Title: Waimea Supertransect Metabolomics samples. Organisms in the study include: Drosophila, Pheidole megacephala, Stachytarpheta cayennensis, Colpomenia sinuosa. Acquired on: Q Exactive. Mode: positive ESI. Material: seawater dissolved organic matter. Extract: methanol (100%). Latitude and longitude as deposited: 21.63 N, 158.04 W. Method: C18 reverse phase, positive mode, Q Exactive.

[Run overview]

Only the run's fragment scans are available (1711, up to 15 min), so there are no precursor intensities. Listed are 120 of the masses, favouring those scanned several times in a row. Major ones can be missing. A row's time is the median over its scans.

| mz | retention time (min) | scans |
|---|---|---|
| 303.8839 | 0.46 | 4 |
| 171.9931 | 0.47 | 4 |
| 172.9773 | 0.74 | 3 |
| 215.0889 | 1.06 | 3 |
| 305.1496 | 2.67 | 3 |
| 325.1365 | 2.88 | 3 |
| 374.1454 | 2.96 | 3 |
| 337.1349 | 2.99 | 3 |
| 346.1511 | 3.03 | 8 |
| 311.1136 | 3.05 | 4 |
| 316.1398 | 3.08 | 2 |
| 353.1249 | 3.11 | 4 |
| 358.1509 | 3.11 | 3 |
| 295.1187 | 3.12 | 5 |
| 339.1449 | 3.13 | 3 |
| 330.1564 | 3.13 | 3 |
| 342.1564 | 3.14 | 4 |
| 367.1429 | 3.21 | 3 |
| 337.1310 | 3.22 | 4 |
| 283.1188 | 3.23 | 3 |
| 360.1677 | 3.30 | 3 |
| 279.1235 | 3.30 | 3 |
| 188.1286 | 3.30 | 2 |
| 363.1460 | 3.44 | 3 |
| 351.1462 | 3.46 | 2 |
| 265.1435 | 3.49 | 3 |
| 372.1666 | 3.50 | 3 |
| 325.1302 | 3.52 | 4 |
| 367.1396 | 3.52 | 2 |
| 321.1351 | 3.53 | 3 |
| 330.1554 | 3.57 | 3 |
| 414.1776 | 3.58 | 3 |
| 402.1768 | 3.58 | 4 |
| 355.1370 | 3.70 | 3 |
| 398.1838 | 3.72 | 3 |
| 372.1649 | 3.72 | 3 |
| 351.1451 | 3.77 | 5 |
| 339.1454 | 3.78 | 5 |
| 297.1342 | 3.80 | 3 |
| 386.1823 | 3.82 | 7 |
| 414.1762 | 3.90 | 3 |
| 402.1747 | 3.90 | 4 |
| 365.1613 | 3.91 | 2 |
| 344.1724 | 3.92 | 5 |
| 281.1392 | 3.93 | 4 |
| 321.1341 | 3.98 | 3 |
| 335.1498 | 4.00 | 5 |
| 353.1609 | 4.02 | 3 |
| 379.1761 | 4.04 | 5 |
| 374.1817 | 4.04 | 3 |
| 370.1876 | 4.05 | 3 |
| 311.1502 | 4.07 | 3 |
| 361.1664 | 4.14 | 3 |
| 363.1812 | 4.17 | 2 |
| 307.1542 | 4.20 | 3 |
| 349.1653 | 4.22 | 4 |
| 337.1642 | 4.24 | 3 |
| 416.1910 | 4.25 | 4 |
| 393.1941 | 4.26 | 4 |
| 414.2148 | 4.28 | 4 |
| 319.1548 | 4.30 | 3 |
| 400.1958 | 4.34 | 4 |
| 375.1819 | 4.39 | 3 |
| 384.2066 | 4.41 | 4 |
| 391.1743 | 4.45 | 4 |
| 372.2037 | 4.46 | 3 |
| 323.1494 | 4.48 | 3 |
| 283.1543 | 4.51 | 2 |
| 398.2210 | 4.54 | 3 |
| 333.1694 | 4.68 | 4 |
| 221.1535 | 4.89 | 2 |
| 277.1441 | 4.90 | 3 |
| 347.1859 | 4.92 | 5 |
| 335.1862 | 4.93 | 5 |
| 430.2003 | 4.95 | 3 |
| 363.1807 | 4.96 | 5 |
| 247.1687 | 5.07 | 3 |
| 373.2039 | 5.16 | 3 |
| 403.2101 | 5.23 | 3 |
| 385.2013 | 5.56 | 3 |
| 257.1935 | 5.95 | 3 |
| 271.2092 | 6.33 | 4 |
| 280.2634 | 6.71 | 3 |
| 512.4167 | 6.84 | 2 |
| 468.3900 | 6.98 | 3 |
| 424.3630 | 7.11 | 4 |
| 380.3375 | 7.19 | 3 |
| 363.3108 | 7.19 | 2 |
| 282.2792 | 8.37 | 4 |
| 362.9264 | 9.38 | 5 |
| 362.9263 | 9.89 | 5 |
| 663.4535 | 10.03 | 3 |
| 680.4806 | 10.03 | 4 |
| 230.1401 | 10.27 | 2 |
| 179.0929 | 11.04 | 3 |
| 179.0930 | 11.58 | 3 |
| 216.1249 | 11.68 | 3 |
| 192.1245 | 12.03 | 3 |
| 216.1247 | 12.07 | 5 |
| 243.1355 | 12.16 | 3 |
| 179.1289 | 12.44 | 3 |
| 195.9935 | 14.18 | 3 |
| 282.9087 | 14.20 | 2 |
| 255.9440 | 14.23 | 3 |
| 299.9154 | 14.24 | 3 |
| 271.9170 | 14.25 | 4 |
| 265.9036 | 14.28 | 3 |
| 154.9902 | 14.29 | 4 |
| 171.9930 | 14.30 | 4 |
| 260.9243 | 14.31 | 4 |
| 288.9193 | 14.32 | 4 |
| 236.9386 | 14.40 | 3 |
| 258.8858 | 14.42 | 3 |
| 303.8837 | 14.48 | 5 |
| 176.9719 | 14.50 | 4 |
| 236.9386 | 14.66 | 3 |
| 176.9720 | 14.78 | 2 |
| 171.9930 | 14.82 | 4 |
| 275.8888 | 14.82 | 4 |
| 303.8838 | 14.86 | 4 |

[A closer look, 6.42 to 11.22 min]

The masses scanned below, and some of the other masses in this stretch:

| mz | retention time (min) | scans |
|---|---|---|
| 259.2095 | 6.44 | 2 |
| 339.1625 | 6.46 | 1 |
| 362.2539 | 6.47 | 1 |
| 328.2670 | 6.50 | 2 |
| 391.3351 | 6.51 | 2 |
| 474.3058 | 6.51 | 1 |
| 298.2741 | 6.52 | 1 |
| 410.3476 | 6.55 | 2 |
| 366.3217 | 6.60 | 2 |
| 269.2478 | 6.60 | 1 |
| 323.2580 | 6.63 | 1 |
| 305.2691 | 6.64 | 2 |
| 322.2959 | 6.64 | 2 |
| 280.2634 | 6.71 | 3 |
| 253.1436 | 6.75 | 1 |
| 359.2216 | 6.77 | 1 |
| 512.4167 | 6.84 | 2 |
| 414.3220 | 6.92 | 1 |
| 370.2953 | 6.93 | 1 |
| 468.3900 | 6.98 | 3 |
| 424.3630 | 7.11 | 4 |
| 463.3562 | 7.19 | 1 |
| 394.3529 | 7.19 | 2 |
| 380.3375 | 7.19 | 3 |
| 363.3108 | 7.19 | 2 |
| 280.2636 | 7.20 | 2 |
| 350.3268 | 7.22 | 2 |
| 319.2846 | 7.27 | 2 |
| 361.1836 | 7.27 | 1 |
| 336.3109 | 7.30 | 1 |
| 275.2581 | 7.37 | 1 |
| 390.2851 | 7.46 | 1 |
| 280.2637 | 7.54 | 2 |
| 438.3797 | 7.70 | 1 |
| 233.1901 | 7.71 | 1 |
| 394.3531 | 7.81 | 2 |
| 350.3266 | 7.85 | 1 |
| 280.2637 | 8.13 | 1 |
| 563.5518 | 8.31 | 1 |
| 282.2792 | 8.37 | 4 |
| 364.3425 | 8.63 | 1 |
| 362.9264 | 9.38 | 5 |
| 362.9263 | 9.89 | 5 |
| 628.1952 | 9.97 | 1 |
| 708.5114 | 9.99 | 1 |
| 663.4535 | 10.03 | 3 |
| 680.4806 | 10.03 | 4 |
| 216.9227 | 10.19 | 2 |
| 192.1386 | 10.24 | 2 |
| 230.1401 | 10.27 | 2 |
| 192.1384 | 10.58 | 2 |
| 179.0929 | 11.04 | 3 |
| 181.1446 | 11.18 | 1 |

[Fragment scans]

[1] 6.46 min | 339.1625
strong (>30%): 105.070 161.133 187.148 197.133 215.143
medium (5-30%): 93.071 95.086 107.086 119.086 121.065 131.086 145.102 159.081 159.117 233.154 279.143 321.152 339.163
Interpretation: Likely formula C18H26O4S ([M+H]+, ion C18H27O4S+). Confidence 0.84.
Peak formulas, by exact mass:
  93.071: C7H9+
  95.086: C7H11+
  105.070: C8H9+
  107.086: C8H11+
  119.086: C9H11+
  121.065: C8H9O+
  131.086: C10H11+
  145.102: C11H13+ loss of C7H14O4S
  159.081: C11H11O+ loss of C7H16O3S
  159.117: C12H15+ loss of C6H12O4S
  161.133: C12H17+ loss of C6H10O4S
  187.148: C14H19+ loss of C4H8O4S
  197.133: C15H17+
  215.143: C15H19O+ loss of C3H8O3S
  233.154: C15H21O2+ loss of C3H6O2S
  279.143: C16H23O2S+ loss of C2H4O2
  321.152: C18H25O3S+ loss of H2O
  339.163: C18H27O4S+ precursor

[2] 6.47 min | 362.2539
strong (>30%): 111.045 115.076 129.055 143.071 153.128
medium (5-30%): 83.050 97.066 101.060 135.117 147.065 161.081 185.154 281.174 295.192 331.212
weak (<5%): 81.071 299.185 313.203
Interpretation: Likely formula C18H32O6 ([M+NH4]+, ion C18H36NO6+). Confidence 1.00. Class: Fatty Acyls.
Peak formulas, by exact mass:
  83.050: C5H7O+
  97.066: C6H9O+
  101.060: C5H9O2+
  111.045: C6H7O2+
  115.076: C6H11O2+
  129.055: C6H9O3+
  135.117: C10H15+
  143.071: C7H11O3+
  147.065: C6H11O4+
  153.128: C10H17O+
  161.081: C7H13O4+
  185.154: C11H21O2+ loss of C7H15NO4
  295.192: C17H27O4+
  299.185: C16H27O5+
  313.203: C17H29O5+
  331.212: C17H31O6+ loss of CH5N

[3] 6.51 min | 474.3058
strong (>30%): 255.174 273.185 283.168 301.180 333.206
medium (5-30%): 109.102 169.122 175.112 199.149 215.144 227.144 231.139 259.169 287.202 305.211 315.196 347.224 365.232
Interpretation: Low-mass fragments fit 109.102 C8H13+.

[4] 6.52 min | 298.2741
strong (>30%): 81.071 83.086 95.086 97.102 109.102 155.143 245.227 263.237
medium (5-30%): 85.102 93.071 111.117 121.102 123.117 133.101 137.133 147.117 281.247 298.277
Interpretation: Composition C18H36NO2+; not identified further. Confidence 1.00. Class: Fatty Acyls.
Peak formulas, by exact mass:
  81.071: C6H9+
  83.086: C6H11+
  85.102: C6H13+
  93.071: C7H9+
  95.086: C7H11+
  97.102: C7H13+
  109.102: C8H13+ loss of C10H23NO2
  111.117: C8H15+ loss of C10H21NO2
  121.102: C9H13+
  123.117: C9H15+ loss of C9H21NO2
  133.101: C10H13+
  137.133: C10H17+ loss of C8H19NO2
  147.117: C11H15+
  155.143: C10H19O+ loss of C8H17NO
  245.227: C18H29+ loss of 2 H2O + NH3
  263.237: C18H31O+ loss of H2O + NH3
  281.247: C18H33O2+ loss of NH3
  298.277: C18H36NO2+ precursor

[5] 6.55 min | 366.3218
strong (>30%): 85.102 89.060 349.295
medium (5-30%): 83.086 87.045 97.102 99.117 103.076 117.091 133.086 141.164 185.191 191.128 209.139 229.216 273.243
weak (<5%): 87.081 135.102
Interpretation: Likely formula C19H40O5 ([M+NH4]+, ion C19H44NO5+). Confidence 0.99. Class: Organooxygen compounds.
Peak formulas, by exact mass:
  83.086: C6H11+
  85.102: C6H13+
  87.045: C4H7O2+
  97.102: C7H13+
  99.117: C7H15+
  103.076: C5H11O2+
  117.091: C6H13O2+
  141.164: C10H21+
  185.191: C12H25O+
  191.128: C9H19O4+
  209.139: C9H21O5+ loss of C10H23N
  273.243: C16H33O3+
  349.295: C19H41O5+ loss of NH3

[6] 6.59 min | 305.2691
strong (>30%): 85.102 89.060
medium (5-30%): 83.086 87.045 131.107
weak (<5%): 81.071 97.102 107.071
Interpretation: Likely formula C17H36O4 ([M+H]+, ion C17H37O4+). Confidence 0.99. Class: Organooxygen compounds.
Peak formulas, by exact mass:
  83.086: C6H11+
  85.102: C6H13+
  87.045: C4H7O2+
  97.102: C7H13+
  131.107: C7H15O2+ loss of C10H22O2
Candidates for C17H36O4 [M+H]+, with the chance of each:
  CCCCCCCCCCOCCOCCOCC(C)O (in silico) (0.17)
  CCCCCCCCCCOCCOCCOCCCO (in silico) (0.03)
  not listed (0.80)

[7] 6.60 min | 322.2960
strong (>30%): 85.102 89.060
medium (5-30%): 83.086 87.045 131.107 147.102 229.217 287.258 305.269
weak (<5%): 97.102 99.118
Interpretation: Appears at about the same time as scan 6, and the two masses fit one molecule, C17H36O4, as [M+H]+ there and [M+NH4]+ here. The ion is then C17H40NO4+.
Peak formulas, by exact mass:
  83.086: C6H11+
  85.102: C6H13+
  87.045: C4H7O2+
  131.107: C7H15O2+
  147.102: C7H15O3+
  229.217: C14H29O2+
  287.258: C17H35O3+ loss of H2O + NH3
  305.269: C17H37O4+ loss of NH3
Candidates for C17H36O4 [M+NH4]+, with the chance of each:
  CCCCCCCCCCOCCOCCOCC(C)O (in silico) (0.16)
  not listed (0.84)

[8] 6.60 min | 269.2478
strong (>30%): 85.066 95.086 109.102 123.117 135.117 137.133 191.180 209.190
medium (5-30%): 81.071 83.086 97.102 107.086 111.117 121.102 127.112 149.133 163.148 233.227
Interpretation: Composition C17H33O2+; not identified further. Confidence 0.99.
Peak formulas, by exact mass:
  81.071: C6H9+ loss of C11H24O2
  83.086: C6H11+ loss of C11H22O2
  85.066: C5H9O+ loss of C12H24O
  95.086: C7H11+ loss of C10H22O2
  97.102: C7H13+ loss of C10H20O2
  107.086: C8H11+
  109.102: C8H13+ loss of C9H20O2
  111.117: C8H15+ loss of C9H18O2
  121.102: C9H13+
  123.117: C9H15+ loss of C8H18O2
  127.112: C8H15O+ loss of C9H18O
  135.117: C10H15+
  137.133: C10H17+ loss of C7H16O2
  191.180: C14H23+
  209.190: C14H25O+ loss of C3H8O
  233.227: C17H29+ loss of 2 H2O

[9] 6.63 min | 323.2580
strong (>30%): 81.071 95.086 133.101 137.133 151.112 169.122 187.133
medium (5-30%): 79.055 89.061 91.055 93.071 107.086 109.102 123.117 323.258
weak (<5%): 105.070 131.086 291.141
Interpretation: Likely formula C20H34O3 ([M+H]+, ion C20H35O3+). Confidence 0.77. Class: Prenol lipids.
Peak formulas, by exact mass:
  79.055: C6H7+
  81.071: C6H9+
  91.055: C7H7+
  93.071: C7H9+
  95.086: C7H11+
  105.070: C8H9+
  107.086: C8H11+
  109.102: C8H13+
  123.117: C9H15+
  133.101: C10H13+ loss of C10H22O3
  137.133: C10H17+ loss of C10H18O3
  151.112: C10H15O+ loss of C10H20O2
  169.122: C10H17O2+ loss of C10H18O
  187.133: C10H19O3+ loss of C10H16
  323.258: C20H35O3+ precursor

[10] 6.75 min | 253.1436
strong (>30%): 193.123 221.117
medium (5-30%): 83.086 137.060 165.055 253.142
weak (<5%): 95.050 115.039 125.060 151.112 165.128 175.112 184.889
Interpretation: Likely formula C14H20O4 ([M+H]+, ion C14H21O4+). Confidence 0.98.
Peak formulas, by exact mass:
  83.086: C6H11+ loss of C8H10O4
  137.060: C8H9O2+ loss of C6H12O2
  165.055: C9H9O3+ loss of C5H12O
  193.123: C12H17O2+ loss of C2H4O2
  221.117: C13H17O3+ loss of CH4O
  253.142: C14H21O4+ precursor
Candidates for C14H20O4 [M+H]+, with the chance of each:
  COC(=O)CCC(=O)C1=C(C)C(=O)CCC1(C)C (in silico) (0.09)
  COC(=O)C1(C)CC2C(=O)CC1(C)C(=O)C2(C)C (0.07)
  not listed (0.84)

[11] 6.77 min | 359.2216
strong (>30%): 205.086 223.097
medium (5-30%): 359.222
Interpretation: Composition C22H31O4+; not identified further. Confidence 1.00.
Peak formulas, by exact mass:
  205.086: C12H13O3+ loss of C10H18O
  223.097: C12H15O4+ loss of C10H16
  359.222: C22H31O4+ precursor

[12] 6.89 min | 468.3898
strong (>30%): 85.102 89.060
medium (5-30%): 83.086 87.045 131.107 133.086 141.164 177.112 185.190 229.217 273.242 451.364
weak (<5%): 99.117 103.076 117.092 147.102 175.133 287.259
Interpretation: Likely formula C24H50O7 ([M+NH4]+, ion C24H54NO7+). Confidence 0.99. Class: Organooxygen compounds.
Peak formulas, by exact mass:
  83.086: C6H11+
  85.102: C6H13+
  87.045: C4H7O2+
  99.117: C7H15+
  131.107: C7H15O2+
  141.164: C10H21+
  185.190: C12H25O+
  229.217: C14H29O2+
  451.364: C24H51O7+ loss of NH3

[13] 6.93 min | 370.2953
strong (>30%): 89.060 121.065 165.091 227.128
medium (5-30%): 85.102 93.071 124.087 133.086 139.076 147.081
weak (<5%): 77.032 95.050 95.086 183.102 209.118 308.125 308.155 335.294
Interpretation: Likely formula C21H36O4 ([M+NH4]+, ion C21H40NO4+). Confidence 0.99. Class: Phenol ethers.
Peak formulas, by exact mass:
  85.102: C6H13+
  93.071: C7H9+
  121.065: C8H9O+
  139.076: C8H11O2+
  147.081: C10H11O+
  165.091: C10H13O2+
  183.102: C10H15O3+ loss of C11H25NO
  227.128: C12H19O4+ loss of C9H21N
Candidates for C21H36O4 [M+NH4]+, with the chance of each:
  CCCCCCC(C)(C)c1ccc(OCCOCCOCCO)cc1 (0.29)
  not listed (0.71)

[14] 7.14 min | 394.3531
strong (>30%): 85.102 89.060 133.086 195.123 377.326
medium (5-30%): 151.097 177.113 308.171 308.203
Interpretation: Likely formula C21H44O5 ([M+NH4]+, ion C21H48NO5+). Confidence 0.98. Class: Organooxygen compounds.
Peak formulas, by exact mass:
  85.102: C6H13+
  151.097: C6H15O4+
  195.123: C8H19O5+ loss of C13H29N
  377.326: C21H45O5+ loss of NH3
Candidates for C21H44O5 [M+NH4]+, with the chance of each:
  2-[2-[2-(2-tridecoxyethoxy)ethoxy]ethoxy]ethanol, CCCCCCCCCCCCCOCCOCCOCCOCCO (0.26)
  2-[2-[2-[2-(11-methyldodecoxy)ethoxy]ethoxy]ethoxy]ethanol, CC(C)CCCCCCCCCCOCCOCCOCCOCCO (0.11)
  CCCCCCCCCC(C)CCOCCOCCOCCOCCO (in silico) (0.03)
  not listed (0.60)

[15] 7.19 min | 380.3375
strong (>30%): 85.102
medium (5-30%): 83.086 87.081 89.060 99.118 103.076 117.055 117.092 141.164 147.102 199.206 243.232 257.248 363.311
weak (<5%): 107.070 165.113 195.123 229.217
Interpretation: Likely formula C20H42O5 ([M+NH4]+, ion C20H46NO5+). Confidence 0.95. Class: Organooxygen compounds.
Peak formulas, by exact mass:
  83.086: C6H11+
  85.102: C6H13+
  87.081: C5H11O+
  99.118: C7H15+
  103.076: C5H11O2+
  107.070: C4H11O3+
  117.055: C5H9O3+
  117.092: C6H13O2+
  141.164: C10H21+
  147.102: C7H15O3+
  165.113: C7H17O4+
  195.123: C8H19O5+ loss of C12H27N
  199.206: C13H27O+
  363.311: C20H43O5+ loss of NH3
Candidates for C20H42O5 [M+NH4]+, with the chance of each:
  3,6,9,12-Tetraoxatetracosan-1-ol, CCCCCCCCCCCCOCCOCCOCCOCCO (0.13)
  CCCCCCCCCCOCCCOCCCOCCOCCO (in silico) (0.05)
  CCCCCCCCCCOCC(C)OCC(C)OCCOCCO (in silico) (0.05)
  not listed (0.77)

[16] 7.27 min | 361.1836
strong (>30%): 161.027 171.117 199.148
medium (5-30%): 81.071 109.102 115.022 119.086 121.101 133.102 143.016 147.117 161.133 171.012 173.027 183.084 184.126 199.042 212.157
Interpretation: Tentative composition C21H29O3S+. Confidence 0.65.
Peak formulas, by exact mass:
  81.071: C6H9+
  109.102: C8H13+
  115.022: C5H7OS+
  119.086: C9H11+
  121.101: C9H13+
  133.102: C10H13+
  143.016: C6H7O2S+
  147.117: C11H15+
  161.027: C6H9O3S+
  161.133: C12H17+
  171.012: C7H7O3S+ loss of C14H22
  171.117: C13H15+ loss of C8H14O3S
  173.027: C7H9O3S+ loss of C14H20
  183.084: C10H15OS+ loss of C11H14O2
  184.126: C14H16+•
  199.042: C9H11O3S+ loss of C12H18
  199.148: C15H19+ loss of C6H10O3S
  212.157: C16H20+•

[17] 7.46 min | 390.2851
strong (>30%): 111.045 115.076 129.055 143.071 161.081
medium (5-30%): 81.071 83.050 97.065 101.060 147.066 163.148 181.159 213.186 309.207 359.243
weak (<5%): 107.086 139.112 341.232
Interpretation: Likely formula C20H36O6 ([M+NH4]+, ion C20H40NO6+). Confidence 1.00. Class: Fatty Acyls.
Peak formulas, by exact mass:
  81.071: C6H9+
  83.050: C5H7O+
  97.065: C6H9O+
  101.060: C5H9O2+
  107.086: C8H11+
  111.045: C6H7O2+
  115.076: C6H11O2+
  129.055: C6H9O3+
  139.112: C9H15O+
  143.071: C7H11O3+
  147.066: C6H11O4+
  161.081: C7H13O4+
  163.148: C12H19+
  181.159: C12H21O+
  213.186: C13H25O2+ loss of C7H15NO4
  309.207: C18H29O4+
  359.243: C19H35O6+ loss of CH5N

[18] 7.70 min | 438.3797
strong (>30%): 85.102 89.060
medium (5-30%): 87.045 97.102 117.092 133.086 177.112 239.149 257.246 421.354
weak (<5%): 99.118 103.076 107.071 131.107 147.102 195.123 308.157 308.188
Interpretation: Likely formula C23H48O6 ([M+NH4]+, ion C23H52NO6+). Confidence 0.95. Class: Organooxygen compounds.
Peak formulas, by exact mass:
  85.102: C6H13+
  87.045: C4H7O2+
  97.102: C7H13+
  117.092: C6H13O2+
  131.107: C7H15O2+
  239.149: C10H23O6+ loss of C13H29N
  421.354: C23H49O6+ loss of NH3

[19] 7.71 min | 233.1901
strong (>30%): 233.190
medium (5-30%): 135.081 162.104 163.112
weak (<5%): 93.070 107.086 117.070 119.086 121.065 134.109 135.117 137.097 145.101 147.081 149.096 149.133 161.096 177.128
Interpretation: Composition C16H25O+; not identified further. Confidence 1.00.
Peak formulas, by exact mass:
  93.070: C7H9+ loss of C9H16O
  107.086: C8H11+ loss of C8H14O
  117.070: C9H9+ loss of C7H16O
  119.086: C9H11+ loss of C7H14O
  121.065: C8H9O+ loss of C8H16
  135.081: C9H11O+ loss of C7H14
  135.117: C10H15+ loss of C6H10O
  145.101: C11H13+ loss of C5H12O
  147.081: C10H11O+ loss of C6H14
  149.096: C10H13O+ loss of C6H12
  149.133: C11H17+ loss of C5H8O
  161.096: C11H13O+ loss of C5H12
  162.104: C11H14O+•
  163.112: C11H15O+ loss of C5H10
  177.128: C12H17O+ loss of C4H8
  233.190: C16H25O+ precursor

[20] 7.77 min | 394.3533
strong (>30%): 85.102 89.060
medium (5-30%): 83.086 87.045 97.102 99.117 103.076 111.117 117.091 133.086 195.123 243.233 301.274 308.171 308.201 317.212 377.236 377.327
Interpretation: Likely formula C21H44O5 ([M+NH4]+, ion C21H48NO5+). Confidence 0.95. Class: Organooxygen compounds.
Peak formulas, by exact mass:
  83.086: C6H11+
  85.102: C6H13+
  87.045: C4H7O2+
  97.102: C7H13+
  99.117: C7H15+
  103.076: C5H11O2+
  111.117: C8H15+
  117.091: C6H13O2+
  195.123: C8H19O5+ loss of C13H29N
  301.274: C18H37O3+
  377.327: C21H45O5+ loss of NH3
Candidates for C21H44O5 [M+NH4]+, with the chance of each:
  2-[2-[2-(2-tridecoxyethoxy)ethoxy]ethoxy]ethanol, CCCCCCCCCCCCCOCCOCCOCCOCCO (0.27)
  CCCCCCCCCCCCOCCCOCCOCCOCCO (in silico) (0.04)
  not listed (0.69)

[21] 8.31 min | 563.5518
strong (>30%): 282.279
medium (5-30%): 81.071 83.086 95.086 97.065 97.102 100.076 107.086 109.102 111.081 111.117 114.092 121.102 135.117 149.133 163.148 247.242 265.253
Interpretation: Composition C36H71N2O2+; not identified further. Confidence 1.00. Class: Fatty Acyls.
Peak formulas, by exact mass:
  81.071: C6H9+
  83.086: C6H11+
  95.086: C7H11+
  97.065: C6H9O+
  97.102: C7H13+
  100.076: C5H10NO+
  107.086: C8H11+
  109.102: C8H13+
  111.081: C7H11O+
  111.117: C8H15+
  114.092: C6H12NO+
  121.102: C9H13+
  135.117: C10H15+
  149.133: C11H17+
  163.148: C12H19+
  247.242: C18H31+
  265.253: C18H33O+
  282.279: C18H36NO+

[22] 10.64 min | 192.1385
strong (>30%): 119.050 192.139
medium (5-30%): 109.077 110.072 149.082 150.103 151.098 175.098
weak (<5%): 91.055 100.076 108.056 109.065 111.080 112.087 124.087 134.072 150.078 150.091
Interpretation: Composition C12H18NO+; not identified further. Confidence 1.00. Class: Benzene and substituted derivatives.
Peak formulas, by exact mass:
  100.076: C5H10NO+ loss of C7H8
  119.050: C8H7O+ loss of C4H11N
  192.139: C12H18NO+ precursor

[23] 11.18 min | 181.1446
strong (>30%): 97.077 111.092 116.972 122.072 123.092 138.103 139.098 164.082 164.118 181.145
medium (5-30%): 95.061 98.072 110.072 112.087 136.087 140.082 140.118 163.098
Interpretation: Tentative composition C9H17N4+. Confidence 0.88.
Peak formulas, by exact mass:
  95.061: C5H7N2+ loss of C4H10N2
  97.077: C5H9N2+ loss of C4H8N2
  98.072: C4H8N3+ loss of C5H9N
  110.072: C5H8N3+ loss of C4H9N
  111.092: C6H11N2+ loss of C3H6N2
  112.087: C5H10N3+ loss of C4H7N
  122.072: C6H8N3+ loss of C3H9N
  123.092: C7H11N2+ loss of C2H6N2
  136.087: C7H10N3+ loss of C2H7N
  138.103: C7H12N3+ loss of C2H5N
  139.098: C6H11N4+ loss of C3H6
  140.118: C7H14N3+ loss of C2H3N
  164.118: C9H14N3+ loss of NH3
  181.145: C9H17N4+ precursor

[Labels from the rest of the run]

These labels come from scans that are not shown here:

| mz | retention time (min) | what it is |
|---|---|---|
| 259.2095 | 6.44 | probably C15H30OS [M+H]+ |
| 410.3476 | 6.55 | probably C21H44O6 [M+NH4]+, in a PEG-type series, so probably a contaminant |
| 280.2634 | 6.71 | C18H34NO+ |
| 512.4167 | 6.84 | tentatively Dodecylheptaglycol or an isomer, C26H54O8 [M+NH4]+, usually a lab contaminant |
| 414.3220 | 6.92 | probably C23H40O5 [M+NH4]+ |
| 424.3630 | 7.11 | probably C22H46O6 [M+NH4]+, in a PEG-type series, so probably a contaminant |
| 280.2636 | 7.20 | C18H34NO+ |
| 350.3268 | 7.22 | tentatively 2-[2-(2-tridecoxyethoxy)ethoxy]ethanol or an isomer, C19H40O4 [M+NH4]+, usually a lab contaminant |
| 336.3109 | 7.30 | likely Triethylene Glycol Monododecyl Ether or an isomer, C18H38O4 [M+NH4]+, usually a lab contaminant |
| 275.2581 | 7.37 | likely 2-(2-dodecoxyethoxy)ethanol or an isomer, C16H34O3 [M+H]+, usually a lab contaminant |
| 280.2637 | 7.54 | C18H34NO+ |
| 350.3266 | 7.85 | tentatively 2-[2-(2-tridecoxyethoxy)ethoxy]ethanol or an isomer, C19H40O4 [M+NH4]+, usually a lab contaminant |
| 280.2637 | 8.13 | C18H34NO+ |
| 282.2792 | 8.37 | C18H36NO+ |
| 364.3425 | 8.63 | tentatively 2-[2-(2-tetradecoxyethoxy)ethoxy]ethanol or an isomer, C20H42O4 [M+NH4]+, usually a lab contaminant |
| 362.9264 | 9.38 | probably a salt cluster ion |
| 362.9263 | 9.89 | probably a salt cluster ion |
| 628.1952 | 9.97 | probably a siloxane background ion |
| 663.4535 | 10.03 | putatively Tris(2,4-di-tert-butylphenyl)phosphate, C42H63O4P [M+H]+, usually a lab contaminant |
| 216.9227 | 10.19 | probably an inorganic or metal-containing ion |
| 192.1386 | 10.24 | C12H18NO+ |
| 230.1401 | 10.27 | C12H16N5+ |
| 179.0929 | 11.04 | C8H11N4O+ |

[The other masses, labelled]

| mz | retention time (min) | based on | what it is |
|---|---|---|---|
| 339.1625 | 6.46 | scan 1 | probably C18H26O4S [M+H]+ |
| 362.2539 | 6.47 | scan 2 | probably C18H32O6 [M+NH4]+ |
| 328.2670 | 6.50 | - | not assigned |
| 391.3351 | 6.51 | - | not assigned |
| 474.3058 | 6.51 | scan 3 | not assigned |
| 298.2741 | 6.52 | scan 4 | C18H36NO2+ |
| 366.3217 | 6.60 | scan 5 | probably C19H40O5 [M+NH4]+, in a PEG-type series, so probably a contaminant |
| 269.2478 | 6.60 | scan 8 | C17H33O2+ |
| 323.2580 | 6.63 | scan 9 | probably C20H34O3 [M+H]+ |
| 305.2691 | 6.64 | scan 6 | probably C17H36O4 [M+H]+ |
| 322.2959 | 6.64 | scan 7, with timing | probably [M+NH4]+ of the molecule that gives 305.2691 (C17H36O4) |
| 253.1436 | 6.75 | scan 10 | probably C14H20O4 [M+H]+ |
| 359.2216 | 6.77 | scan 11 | C22H31O4+ |
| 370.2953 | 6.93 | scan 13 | probably C21H36O4 [M+NH4]+ |
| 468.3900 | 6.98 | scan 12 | probably C24H50O7 [M+NH4]+, in a PEG-type series, so probably a contaminant |
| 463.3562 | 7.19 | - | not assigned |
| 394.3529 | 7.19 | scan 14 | probably C21H44O5 [M+NH4]+ |
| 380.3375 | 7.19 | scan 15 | probably C20H42O5 [M+NH4]+, in a PEG-type series, so probably a contaminant |
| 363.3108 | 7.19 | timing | probably [M+H]+ of the molecule that gives 380.3375 (C20H42O5), in a PEG-type series, so probably a contaminant |
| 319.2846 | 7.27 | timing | probably [M+H]+ of the molecule that gives 336.3109 (likely Triethylene Glycol Monododecyl Ether or an isomer), usually a lab contaminant |
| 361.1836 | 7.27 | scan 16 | tentatively C21H29O3S+ |
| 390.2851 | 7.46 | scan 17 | probably C20H36O6 [M+NH4]+ |
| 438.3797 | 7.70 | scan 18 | probably C23H48O6 [M+NH4]+ |
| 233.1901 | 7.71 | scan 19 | C16H25O+ |
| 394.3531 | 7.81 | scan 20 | probably C21H44O5 [M+NH4]+ |
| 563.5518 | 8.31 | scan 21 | C36H71N2O2+ |
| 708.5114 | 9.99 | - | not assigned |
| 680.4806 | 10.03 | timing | probably [M+NH4]+ of the molecule that gives 663.4535 (putatively Tris(2,4-di-tert-butylphenyl)phosphate), usually a lab contaminant |
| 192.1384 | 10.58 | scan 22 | C12H18NO+ |
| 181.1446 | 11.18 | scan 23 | tentatively C9H17N4+ |

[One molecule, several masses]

- At 6.64 min, 2 masses probably come from one molecule, C17H36O4: 305.2691 [M+H]+ and 322.2959 [M+NH4]+.
- At 7.19 min, 2 masses probably come from one molecule, C20H42O5, in a PEG-type series, so probably a contaminant: 380.3375 [M+NH4]+ and 363.3108 [M+H]+.
- At 7.30 min, 2 masses probably come from one molecule, likely Triethylene Glycol Monododecyl Ether or an isomer (C18H38O4), usually a lab contaminant: 336.3109 [M+NH4]+ and 319.2846 [M+H]+.
- At 10.03 min, 2 masses probably come from one molecule, putatively Tris(2,4-di-tert-butylphenyl)phosphate (C42H63O4P), usually a lab contaminant: 663.4535 [M+H]+ and 680.4806 [M+NH4]+.